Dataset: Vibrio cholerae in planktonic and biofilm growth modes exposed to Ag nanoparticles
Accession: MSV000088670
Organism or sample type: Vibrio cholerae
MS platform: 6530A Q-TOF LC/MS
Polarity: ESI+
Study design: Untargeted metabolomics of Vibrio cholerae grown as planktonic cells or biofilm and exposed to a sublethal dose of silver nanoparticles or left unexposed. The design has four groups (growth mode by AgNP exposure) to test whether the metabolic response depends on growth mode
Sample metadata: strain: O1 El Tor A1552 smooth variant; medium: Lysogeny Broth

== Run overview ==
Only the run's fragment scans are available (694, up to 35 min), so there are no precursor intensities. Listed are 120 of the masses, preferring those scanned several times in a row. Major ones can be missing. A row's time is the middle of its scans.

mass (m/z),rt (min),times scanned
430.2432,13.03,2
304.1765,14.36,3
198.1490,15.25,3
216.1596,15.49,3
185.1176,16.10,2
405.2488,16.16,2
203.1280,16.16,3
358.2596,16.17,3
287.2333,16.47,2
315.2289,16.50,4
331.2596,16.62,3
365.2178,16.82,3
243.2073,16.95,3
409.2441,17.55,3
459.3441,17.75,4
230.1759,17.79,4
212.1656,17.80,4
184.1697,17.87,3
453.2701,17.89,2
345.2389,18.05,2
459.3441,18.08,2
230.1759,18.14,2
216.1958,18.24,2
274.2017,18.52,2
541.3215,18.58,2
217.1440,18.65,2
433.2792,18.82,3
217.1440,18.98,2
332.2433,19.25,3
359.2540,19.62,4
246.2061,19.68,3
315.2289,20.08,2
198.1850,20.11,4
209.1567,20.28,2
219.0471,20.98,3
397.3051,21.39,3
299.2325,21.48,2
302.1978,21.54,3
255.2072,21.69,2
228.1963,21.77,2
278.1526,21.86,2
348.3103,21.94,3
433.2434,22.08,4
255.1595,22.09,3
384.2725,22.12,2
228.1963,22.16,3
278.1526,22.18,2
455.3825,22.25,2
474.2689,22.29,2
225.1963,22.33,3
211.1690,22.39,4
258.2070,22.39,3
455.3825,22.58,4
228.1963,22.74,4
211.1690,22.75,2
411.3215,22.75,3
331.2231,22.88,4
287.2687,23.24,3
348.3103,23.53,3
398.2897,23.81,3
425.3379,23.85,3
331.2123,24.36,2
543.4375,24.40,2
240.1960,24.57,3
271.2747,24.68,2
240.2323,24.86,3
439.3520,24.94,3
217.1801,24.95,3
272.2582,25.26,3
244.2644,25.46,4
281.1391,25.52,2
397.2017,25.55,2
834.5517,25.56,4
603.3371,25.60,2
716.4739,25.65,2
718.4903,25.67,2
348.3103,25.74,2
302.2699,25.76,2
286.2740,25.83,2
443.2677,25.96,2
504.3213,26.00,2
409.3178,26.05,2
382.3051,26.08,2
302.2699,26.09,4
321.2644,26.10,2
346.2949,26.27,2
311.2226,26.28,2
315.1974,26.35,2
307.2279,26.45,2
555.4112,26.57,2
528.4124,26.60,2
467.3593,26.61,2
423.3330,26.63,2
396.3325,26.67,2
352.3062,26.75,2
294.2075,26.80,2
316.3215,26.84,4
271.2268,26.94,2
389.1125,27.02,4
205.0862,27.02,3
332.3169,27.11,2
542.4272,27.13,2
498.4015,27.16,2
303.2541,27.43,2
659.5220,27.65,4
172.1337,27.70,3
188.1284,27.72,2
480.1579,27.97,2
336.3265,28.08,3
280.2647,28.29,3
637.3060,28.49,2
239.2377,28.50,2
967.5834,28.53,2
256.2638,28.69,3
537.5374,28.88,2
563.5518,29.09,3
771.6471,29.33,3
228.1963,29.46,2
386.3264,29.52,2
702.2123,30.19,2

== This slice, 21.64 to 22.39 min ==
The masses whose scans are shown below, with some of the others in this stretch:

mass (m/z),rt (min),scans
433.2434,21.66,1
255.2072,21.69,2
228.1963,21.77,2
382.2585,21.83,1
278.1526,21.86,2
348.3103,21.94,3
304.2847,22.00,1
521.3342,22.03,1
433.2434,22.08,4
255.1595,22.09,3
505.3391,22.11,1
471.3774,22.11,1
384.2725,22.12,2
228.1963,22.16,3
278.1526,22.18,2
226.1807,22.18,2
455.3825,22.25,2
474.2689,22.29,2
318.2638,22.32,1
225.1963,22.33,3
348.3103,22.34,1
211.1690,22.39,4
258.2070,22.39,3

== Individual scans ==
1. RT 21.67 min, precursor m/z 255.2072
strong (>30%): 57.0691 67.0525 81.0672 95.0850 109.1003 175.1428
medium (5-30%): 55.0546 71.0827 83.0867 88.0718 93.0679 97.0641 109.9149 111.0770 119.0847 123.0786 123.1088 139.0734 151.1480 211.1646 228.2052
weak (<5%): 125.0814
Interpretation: Best ion formula, uncertain: C14H27N2O2+. Estimated probability 0.84.
Peak formulas, by exact mass:
  m/z 175.1428 C8H19N2O2+ (loss of C6H8)
  m/z 151.1480 C11H19+
  m/z 139.0734 C8H11O2+
  m/z 123.0786 C8H11O+
  m/z 119.0847 C9H11+
  m/z 109.1003 C8H13+
  m/z 97.0641 C6H9O+
  m/z 95.0850 C7H11+
  m/z 93.0679 C7H9+
  m/z 83.0867 C6H11+
  m/z 67.0525 C5H7+
  m/z 57.0691 C4H9+
  m/z 55.0546 C4H7+

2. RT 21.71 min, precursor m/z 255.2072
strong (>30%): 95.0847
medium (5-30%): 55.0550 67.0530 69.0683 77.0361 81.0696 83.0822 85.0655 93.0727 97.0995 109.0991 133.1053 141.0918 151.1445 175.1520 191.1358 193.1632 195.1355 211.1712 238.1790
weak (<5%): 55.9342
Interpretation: Best ion formula, uncertain: C14H27N2O2+. Estimated probability 0.84.
Peak formulas, by exact mass:
  m/z 238.1790 C14H24NO2+ (loss of NH3)
  m/z 195.1355 C12H19O2+ (loss of C2H8N2)
  m/z 141.0918 C8H13O2+
  m/z 109.0991 C8H13+
  m/z 97.0995 C7H13+
  m/z 95.0847 C7H11+
  m/z 85.0655 C5H9O+
  m/z 81.0696 C6H9+
  m/z 69.0683 C5H9+
  m/z 67.0530 C5H7+
  m/z 55.0550 C4H7+

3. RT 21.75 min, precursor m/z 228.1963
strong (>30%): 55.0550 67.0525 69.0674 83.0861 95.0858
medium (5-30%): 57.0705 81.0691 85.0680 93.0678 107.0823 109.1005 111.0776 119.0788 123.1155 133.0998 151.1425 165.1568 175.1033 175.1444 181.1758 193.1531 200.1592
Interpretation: The ion is C13H26NO2+. Estimated probability 0.98.
Peak formulas, by exact mass:
  m/z 133.0998 C10H13+
  m/z 123.1155 C9H15+
  m/z 109.1005 C8H13+
  m/z 95.0858 C7H11+
  m/z 93.0678 C7H9+
  m/z 83.0861 C6H11+
  m/z 81.0691 C6H9+
  m/z 67.0525 C5H7+
  m/z 57.0705 C4H9+
  m/z 55.0550 C4H7+

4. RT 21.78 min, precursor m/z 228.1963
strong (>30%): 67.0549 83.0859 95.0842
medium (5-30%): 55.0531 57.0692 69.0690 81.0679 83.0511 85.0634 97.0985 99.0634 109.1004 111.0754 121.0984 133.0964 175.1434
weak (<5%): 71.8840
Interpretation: The ion is C13H26NO2+. Estimated probability 1.00.
Peak formulas, by exact mass:
  m/z 109.1004 C8H13+
  m/z 95.0842 C7H11+
  m/z 85.0634 C5H9O+
  m/z 83.0859 C6H11+
  m/z 81.0679 C6H9+
  m/z 69.0690 C5H9+
  m/z 67.0549 C5H7+
  m/z 57.0692 C4H9+
  m/z 55.0531 C4H7+

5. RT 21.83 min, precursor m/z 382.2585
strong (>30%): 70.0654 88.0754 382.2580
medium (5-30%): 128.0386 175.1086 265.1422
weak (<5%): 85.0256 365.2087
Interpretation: C21H36NO5+; most likely C21H35NO5 as [M+H]+. No structure assigned. Estimated probability 0.91.
Peak formulas, by exact mass:
  m/z 382.2580 C21H36NO5+ (precursor)
  m/z 265.1422 C15H21O4+
  m/z 88.0754 C4H10NO+
  m/z 70.0654 C4H8N+

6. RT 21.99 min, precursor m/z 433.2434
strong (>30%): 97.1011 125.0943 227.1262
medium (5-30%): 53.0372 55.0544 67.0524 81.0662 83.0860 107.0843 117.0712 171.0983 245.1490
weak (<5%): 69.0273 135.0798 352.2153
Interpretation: Best ion formula, uncertain: C21H37O9+.
Peak formulas, by exact mass:
  m/z 227.1262 C12H19O4+
  m/z 135.0798 C9H11O+
  m/z 125.0943 C8H13O+
  m/z 107.0843 C8H11+
  m/z 97.1011 C7H13+
  m/z 83.0860 C6H11+
  m/z 67.0524 C5H7+
  m/z 55.0544 C4H7+
  m/z 53.0372 C4H5+

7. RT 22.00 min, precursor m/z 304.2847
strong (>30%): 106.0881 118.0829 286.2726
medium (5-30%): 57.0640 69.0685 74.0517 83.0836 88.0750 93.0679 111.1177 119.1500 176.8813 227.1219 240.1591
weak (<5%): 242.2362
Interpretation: Best ion formula, uncertain: C17H38NO3+. A better scan would help confirm this. Some main peaks are unassigned, so the spectrum may be mixed.

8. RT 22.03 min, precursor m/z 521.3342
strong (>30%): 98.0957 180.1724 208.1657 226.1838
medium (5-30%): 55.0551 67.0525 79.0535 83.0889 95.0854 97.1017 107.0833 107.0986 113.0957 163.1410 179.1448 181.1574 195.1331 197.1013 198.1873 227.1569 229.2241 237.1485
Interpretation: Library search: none. No formula scored well. Small ions: 98.0957 C6H12N+, 97.1017 C7H13+, 95.0854 C7H11+, 55.0551 C4H7+.

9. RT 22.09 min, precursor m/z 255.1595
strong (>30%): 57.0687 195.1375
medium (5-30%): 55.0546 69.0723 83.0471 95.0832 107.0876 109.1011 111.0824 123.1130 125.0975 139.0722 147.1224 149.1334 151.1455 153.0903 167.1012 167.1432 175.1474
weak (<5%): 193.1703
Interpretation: C14H23O4+; most likely C14H22O4 as [M+H]+. No structure assigned. Estimated probability 0.87.
Peak formulas, by exact mass:
  m/z 195.1375 C12H19O2+ (loss of C2H4O2)
  m/z 175.1474 C13H19+ (loss of CH4O4)
  m/z 167.1432 C11H19O+ (loss of C3H4O3)
  m/z 153.0903 C9H13O2+
  m/z 149.1334 C11H17+
  m/z 109.1011 C8H13+
  m/z 83.0471 C5H7O+
  m/z 57.0687 C4H9+
  m/z 55.0546 C4H7+

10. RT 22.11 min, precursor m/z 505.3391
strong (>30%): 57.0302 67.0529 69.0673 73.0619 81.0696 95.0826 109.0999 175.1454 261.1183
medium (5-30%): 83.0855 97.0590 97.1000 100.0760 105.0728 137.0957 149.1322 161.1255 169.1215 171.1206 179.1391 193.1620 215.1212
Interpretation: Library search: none. No formula scored well. Small ions: 149.1322 C11H17+, 97.1000 C7H13+, 83.0855 C6H11+.

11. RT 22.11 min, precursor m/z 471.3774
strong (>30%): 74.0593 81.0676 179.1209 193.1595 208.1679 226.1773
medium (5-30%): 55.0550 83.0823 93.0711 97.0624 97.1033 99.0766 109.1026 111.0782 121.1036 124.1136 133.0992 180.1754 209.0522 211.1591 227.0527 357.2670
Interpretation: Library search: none. No formula scored well. Small ions: 93.0711 C7H9+, 74.0593 C3H8NO+, 55.0550 C4H7+.

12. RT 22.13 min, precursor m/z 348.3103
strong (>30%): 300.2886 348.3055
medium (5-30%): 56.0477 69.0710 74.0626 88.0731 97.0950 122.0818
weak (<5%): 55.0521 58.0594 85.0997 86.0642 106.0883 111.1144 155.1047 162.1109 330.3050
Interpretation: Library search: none. Candidate ion formulas, none certain: C19H42NO4+ 0.36. Small ions: 69.0710 C5H9+, 56.0477 C3H6N+.

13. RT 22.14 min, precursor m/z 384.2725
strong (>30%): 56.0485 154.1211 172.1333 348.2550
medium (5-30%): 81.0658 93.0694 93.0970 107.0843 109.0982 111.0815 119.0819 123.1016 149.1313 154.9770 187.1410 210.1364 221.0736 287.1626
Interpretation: C21H38NO5+; most likely C21H37NO5 as [M+H]+. No structure assigned. Estimated probability 0.92.
Peak formulas, by exact mass:
  m/z 348.2550 C21H34NO3+ (loss of 2 H2O)
  m/z 172.1333 C9H18NO2+
  m/z 154.1211 C9H16NO+
  m/z 149.1313 C11H17+
  m/z 111.0815 C7H11O+
  m/z 107.0843 C8H11+
  m/z 93.0694 C7H9+
  m/z 56.0485 C3H6N+
Chance of each structure for C21H37NO5 [M+H]+:
  0.19 O=C(O)CCCCCCCCCCC(=O)NCC1(CC(=O)O)CCCCC1 (in silico)
  0.81 something else

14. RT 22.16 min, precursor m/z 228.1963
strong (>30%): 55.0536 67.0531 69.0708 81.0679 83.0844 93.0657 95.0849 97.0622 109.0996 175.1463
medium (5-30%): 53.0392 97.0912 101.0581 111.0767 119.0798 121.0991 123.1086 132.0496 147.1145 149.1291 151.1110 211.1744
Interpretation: The ion is C13H26NO2+. Estimated probability 0.98.
Peak formulas, by exact mass:
  m/z 175.1463 C13H19+ (loss of 2 H2O + NH3)
  m/z 151.1110 C10H15O+
  m/z 147.1145 C11H15+
  m/z 121.0991 C9H13+
  m/z 109.0996 C8H13+
  m/z 101.0581 C5H9O2+
  m/z 95.0849 C7H11+
  m/z 83.0844 C6H11+
  m/z 81.0679 C6H9+
  m/z 69.0708 C5H9+
  m/z 67.0531 C5H7+
  m/z 55.0536 C4H7+
  m/z 53.0392 C4H5+

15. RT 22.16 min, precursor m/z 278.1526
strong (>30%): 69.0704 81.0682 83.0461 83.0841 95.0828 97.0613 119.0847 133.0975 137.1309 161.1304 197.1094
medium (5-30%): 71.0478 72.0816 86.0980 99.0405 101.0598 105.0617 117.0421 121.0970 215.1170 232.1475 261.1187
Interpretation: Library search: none. No formula scored well. Losses from the precursor: C2H8NO4P to 137.1309. Small ions: 83.0841 C6H11+, 72.0816 C4H10N+, 69.0704 C5H9+.

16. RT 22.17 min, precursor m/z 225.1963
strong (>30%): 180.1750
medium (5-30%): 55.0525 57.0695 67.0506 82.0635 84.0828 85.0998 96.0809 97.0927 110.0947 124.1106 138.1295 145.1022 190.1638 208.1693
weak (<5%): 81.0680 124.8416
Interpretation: The ion is C13H25N2O+. Estimated probability 0.99.
Peak formulas, by exact mass:
  m/z 208.1693 C13H22NO+ (loss of NH3)
  m/z 180.1750 C12H22N+ (loss of CH3NO)
  m/z 124.1106 C8H14N+
  m/z 110.0947 C7H12N+
  m/z 96.0809 C6H10N+
  m/z 85.0998 C6H13+
  m/z 82.0635 C5H8N+
  m/z 81.0680 C6H9+
  m/z 57.0695 C4H9+
  m/z 55.0525 C4H7+

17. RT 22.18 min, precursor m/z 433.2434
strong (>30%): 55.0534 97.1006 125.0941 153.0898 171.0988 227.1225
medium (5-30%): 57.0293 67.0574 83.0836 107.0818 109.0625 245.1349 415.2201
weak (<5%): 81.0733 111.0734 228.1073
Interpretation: Best ion formula, uncertain: C21H37O9+.
Peak formulas, by exact mass:
  m/z 245.1349 C12H21O5+
  m/z 153.0898 C9H13O2+
  m/z 125.0941 C8H13O+
  m/z 97.1006 C7H13+
  m/z 83.0836 C6H11+
  m/z 55.0534 C4H7+

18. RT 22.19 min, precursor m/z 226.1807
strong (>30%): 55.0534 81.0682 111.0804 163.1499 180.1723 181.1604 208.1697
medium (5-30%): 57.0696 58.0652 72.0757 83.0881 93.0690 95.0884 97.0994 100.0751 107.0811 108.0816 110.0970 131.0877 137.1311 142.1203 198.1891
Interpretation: C13H24NO2+; most likely C13H23NO2 as [M+H]+. No structure assigned. Estimated probability 0.76.
Peak formulas, by exact mass:
  m/z 208.1697 C13H22NO+ (loss of H2O)
  m/z 180.1723 C12H22N+ (loss of CH2O2)
  m/z 137.1311 C10H17+ (loss of C3H7NO2)
  m/z 111.0804 C7H11O+
  m/z 110.0970 C7H12N+
  m/z 108.0816 C7H10N+
  m/z 100.0751 C5H10NO+
  m/z 97.0994 C7H13+
  m/z 93.0690 C7H9+
  m/z 81.0682 C6H9+
  m/z 58.0652 C3H8N+
  m/z 57.0696 C4H9+
  m/z 55.0534 C4H7+

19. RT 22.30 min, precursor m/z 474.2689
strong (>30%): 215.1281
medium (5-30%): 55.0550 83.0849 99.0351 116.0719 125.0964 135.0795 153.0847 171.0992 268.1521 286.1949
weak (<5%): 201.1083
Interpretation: Best ion formula, uncertain: C23H40NO9+. Another ion of the same compound would help confirm this. Estimated probability 0.62.
Peak formulas, by exact mass:
  m/z 268.1521 C14H22NO4+
  m/z 215.1281 C11H19O4+
  m/z 171.0992 C9H15O3+
  m/z 135.0795 C9H11O+
  m/z 125.0964 C8H13O+
  m/z 83.0849 C6H11+
  m/z 55.0550 C4H7+

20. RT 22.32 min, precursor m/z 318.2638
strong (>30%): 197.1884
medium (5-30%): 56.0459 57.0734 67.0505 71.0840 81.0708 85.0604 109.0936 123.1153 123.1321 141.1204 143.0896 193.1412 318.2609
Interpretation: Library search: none. Candidate ion formulas, none certain: C17H36NO4+ 0.52. If C17H36NO4+: assigned ions: 197.1884 C13H25O+, 193.1412 C9H21O4+, 123.1153 C9H15+, 81.0708 C6H9+, 71.0840 C5H11+.

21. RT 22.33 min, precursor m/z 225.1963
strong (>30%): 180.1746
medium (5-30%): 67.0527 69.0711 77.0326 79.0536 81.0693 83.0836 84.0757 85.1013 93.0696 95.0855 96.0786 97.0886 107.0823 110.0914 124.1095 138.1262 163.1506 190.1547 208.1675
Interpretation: The ion is C13H25N2O+. Estimated probability 0.99.
Peak formulas, by exact mass:
  m/z 208.1675 C13H22NO+ (loss of NH3)
  m/z 180.1746 C12H22N+ (loss of CH3NO)
  m/z 138.1262 C9H16N+ (loss of C4H9NO)
  m/z 95.0855 C7H11+
  m/z 93.0696 C7H9+
  m/z 85.1013 C6H13+
  m/z 83.0836 C6H11+
  m/z 81.0693 C6H9+
  m/z 79.0536 C6H7+
  m/z 69.0711 C5H9+
  m/z 67.0527 C5H7+

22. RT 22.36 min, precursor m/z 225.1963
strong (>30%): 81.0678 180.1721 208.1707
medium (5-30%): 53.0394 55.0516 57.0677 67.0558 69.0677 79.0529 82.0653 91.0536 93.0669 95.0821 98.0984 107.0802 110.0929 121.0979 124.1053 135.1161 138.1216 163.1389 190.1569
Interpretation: The ion is C13H25N2O+. A better scan would help confirm this. Estimated probability 0.97.
Peak formulas, by exact mass:
  m/z 208.1707 C13H22NO+ (loss of NH3)
  m/z 190.1569 C13H20N+ (loss of H2O + NH3)
  m/z 180.1721 C12H22N+ (loss of CH3NO)
  m/z 135.1161 C10H15+ (loss of C3H10N2O)
  m/z 91.0536 C7H7+
  m/z 82.0653 C5H8N+
  m/z 79.0529 C6H7+
  m/z 53.0394 C4H5+

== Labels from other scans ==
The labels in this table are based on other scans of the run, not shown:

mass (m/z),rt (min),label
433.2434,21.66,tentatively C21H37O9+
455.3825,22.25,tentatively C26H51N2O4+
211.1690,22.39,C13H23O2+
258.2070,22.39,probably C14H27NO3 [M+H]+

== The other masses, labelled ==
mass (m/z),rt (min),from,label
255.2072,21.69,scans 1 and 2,tentatively C14H27N2O2+
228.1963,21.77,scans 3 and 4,C13H26NO2+
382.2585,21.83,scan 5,probably C21H35NO5 [M+H]+
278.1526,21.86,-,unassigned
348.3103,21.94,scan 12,unassigned
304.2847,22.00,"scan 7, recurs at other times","tentatively C17H38NO3+ (the spectrum may be mixed) (perhaps background, or a peak's tail)"
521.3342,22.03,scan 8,unassigned
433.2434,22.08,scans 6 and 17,tentatively C21H37O9+
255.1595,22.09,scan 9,probably C14H22O4 [M+H]+
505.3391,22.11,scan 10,unassigned
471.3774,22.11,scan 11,unassigned
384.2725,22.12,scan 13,probably C21H37NO5 [M+H]+
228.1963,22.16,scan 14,C13H26NO2+
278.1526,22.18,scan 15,unassigned
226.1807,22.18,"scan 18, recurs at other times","probably C13H23NO2 [M+H]+ (perhaps background, or a peak's tail)"
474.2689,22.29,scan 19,tentatively C23H40NO9+
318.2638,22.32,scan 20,unassigned
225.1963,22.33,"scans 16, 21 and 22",C13H25N2O+
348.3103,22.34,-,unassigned